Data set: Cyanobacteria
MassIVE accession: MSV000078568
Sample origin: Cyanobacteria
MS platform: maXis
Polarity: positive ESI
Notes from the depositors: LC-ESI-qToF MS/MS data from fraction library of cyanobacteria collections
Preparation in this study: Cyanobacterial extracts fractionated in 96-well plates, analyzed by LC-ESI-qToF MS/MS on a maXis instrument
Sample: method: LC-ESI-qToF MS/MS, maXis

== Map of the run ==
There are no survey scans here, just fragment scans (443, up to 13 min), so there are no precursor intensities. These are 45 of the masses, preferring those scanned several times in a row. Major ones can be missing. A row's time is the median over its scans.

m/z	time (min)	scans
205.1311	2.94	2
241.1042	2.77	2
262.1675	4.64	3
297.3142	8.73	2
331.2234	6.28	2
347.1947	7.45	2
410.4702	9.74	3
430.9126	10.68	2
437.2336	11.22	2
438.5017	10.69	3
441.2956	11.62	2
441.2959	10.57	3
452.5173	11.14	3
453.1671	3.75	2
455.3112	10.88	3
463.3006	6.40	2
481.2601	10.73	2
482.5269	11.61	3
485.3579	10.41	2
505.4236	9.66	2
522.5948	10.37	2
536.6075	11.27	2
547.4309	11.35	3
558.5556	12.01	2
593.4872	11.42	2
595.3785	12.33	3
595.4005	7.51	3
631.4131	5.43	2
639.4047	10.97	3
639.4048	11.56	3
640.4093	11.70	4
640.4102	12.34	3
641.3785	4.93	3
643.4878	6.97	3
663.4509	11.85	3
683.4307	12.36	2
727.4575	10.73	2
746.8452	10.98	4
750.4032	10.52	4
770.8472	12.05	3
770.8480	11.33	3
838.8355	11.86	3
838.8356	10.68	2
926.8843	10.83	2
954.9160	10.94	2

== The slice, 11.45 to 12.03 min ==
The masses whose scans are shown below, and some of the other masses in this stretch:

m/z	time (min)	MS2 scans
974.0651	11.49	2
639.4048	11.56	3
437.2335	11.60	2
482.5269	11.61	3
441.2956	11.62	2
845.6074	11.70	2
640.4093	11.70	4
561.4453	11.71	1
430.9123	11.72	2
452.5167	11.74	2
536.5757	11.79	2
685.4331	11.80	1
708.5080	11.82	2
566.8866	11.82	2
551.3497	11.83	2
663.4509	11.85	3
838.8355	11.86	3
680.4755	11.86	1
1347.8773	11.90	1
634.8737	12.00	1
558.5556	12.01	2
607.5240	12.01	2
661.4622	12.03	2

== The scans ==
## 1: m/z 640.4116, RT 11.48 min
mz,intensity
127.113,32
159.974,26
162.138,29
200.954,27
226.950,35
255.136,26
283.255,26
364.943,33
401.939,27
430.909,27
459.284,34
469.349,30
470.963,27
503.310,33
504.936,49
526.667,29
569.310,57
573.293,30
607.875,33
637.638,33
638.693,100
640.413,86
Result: Tentative composition C33H60NaO10+. The selected precursor is its M+1 isotope peak.

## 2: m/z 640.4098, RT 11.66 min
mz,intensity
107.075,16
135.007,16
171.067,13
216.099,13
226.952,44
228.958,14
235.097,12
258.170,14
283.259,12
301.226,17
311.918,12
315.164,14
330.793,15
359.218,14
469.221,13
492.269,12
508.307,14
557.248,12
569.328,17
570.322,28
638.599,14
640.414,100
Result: Tentative composition C33H60NaO10+. The selected precursor is its M+1 isotope peak.

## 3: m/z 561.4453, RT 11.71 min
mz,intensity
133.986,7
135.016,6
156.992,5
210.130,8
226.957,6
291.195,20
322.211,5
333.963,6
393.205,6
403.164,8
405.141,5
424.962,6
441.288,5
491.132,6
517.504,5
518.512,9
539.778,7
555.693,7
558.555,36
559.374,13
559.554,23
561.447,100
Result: Tentative composition C33H62NaO5+. Another ion of the same compound would help confirm this.

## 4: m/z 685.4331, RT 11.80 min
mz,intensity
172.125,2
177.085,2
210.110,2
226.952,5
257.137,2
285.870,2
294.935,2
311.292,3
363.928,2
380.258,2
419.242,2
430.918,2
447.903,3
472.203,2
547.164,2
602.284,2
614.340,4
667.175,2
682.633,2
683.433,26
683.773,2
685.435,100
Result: The ion is C42H63NaO4P+. Another ion of the same compound would help confirm this.

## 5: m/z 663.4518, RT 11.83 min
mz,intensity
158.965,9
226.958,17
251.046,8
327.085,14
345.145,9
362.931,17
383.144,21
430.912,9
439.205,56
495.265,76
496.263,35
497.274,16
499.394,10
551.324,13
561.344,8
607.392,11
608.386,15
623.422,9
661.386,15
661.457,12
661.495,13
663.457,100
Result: The ion is C42H64O4P+.

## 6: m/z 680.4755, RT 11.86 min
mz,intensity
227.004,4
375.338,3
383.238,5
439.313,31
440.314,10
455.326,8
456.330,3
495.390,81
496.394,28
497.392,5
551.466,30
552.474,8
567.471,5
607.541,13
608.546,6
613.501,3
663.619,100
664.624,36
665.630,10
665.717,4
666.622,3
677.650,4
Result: Tentative composition C42H67NO4P+. A better scan would help confirm this. Estimated probability 0.73.
Peak assignments: 551.466 C41H59+

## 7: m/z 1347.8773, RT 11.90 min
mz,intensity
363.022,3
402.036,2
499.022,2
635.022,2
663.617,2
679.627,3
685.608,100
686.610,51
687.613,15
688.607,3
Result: Tentative composition C84H126NaO8P2+. Another ion of the same compound would help confirm this. Much of the strong signal is not assigned to this ion.

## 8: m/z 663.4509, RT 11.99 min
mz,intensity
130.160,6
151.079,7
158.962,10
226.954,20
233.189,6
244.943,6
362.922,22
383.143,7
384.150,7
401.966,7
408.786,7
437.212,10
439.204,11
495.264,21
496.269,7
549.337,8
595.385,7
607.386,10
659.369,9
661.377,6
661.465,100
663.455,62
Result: Tentative composition C42H64O4P+. A better scan would help confirm this.

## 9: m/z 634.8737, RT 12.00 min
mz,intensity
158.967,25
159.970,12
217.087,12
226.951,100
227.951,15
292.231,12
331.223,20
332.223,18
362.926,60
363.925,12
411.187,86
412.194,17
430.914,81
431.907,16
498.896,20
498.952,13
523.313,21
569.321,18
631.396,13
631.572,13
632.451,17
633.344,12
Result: Likely salt cluster ion. A better scan would help confirm this. Estimated probability 0.63.

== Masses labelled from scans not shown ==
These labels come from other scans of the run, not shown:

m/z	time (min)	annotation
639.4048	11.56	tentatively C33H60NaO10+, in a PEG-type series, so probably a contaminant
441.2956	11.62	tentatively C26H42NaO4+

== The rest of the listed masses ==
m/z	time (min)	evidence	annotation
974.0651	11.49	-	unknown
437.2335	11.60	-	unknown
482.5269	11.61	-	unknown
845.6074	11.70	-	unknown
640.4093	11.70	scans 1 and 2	perhaps an isotope peak of C33H60NaO10+
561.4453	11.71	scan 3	tentatively C33H62NaO5+
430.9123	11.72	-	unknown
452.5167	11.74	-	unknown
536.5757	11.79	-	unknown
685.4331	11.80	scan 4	probably C42H63NaO4P+
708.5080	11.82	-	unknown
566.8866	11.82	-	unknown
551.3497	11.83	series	likely a PEG-type polymer or detergent, in a series with steps of C2H4O
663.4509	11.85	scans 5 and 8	probably C42H64O4P+
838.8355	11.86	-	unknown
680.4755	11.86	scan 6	tentatively C42H67NO4P+
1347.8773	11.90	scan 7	tentatively C84H126NaO8P2+ (the spectrum may be mixed)
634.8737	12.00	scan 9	probably a salt cluster ion
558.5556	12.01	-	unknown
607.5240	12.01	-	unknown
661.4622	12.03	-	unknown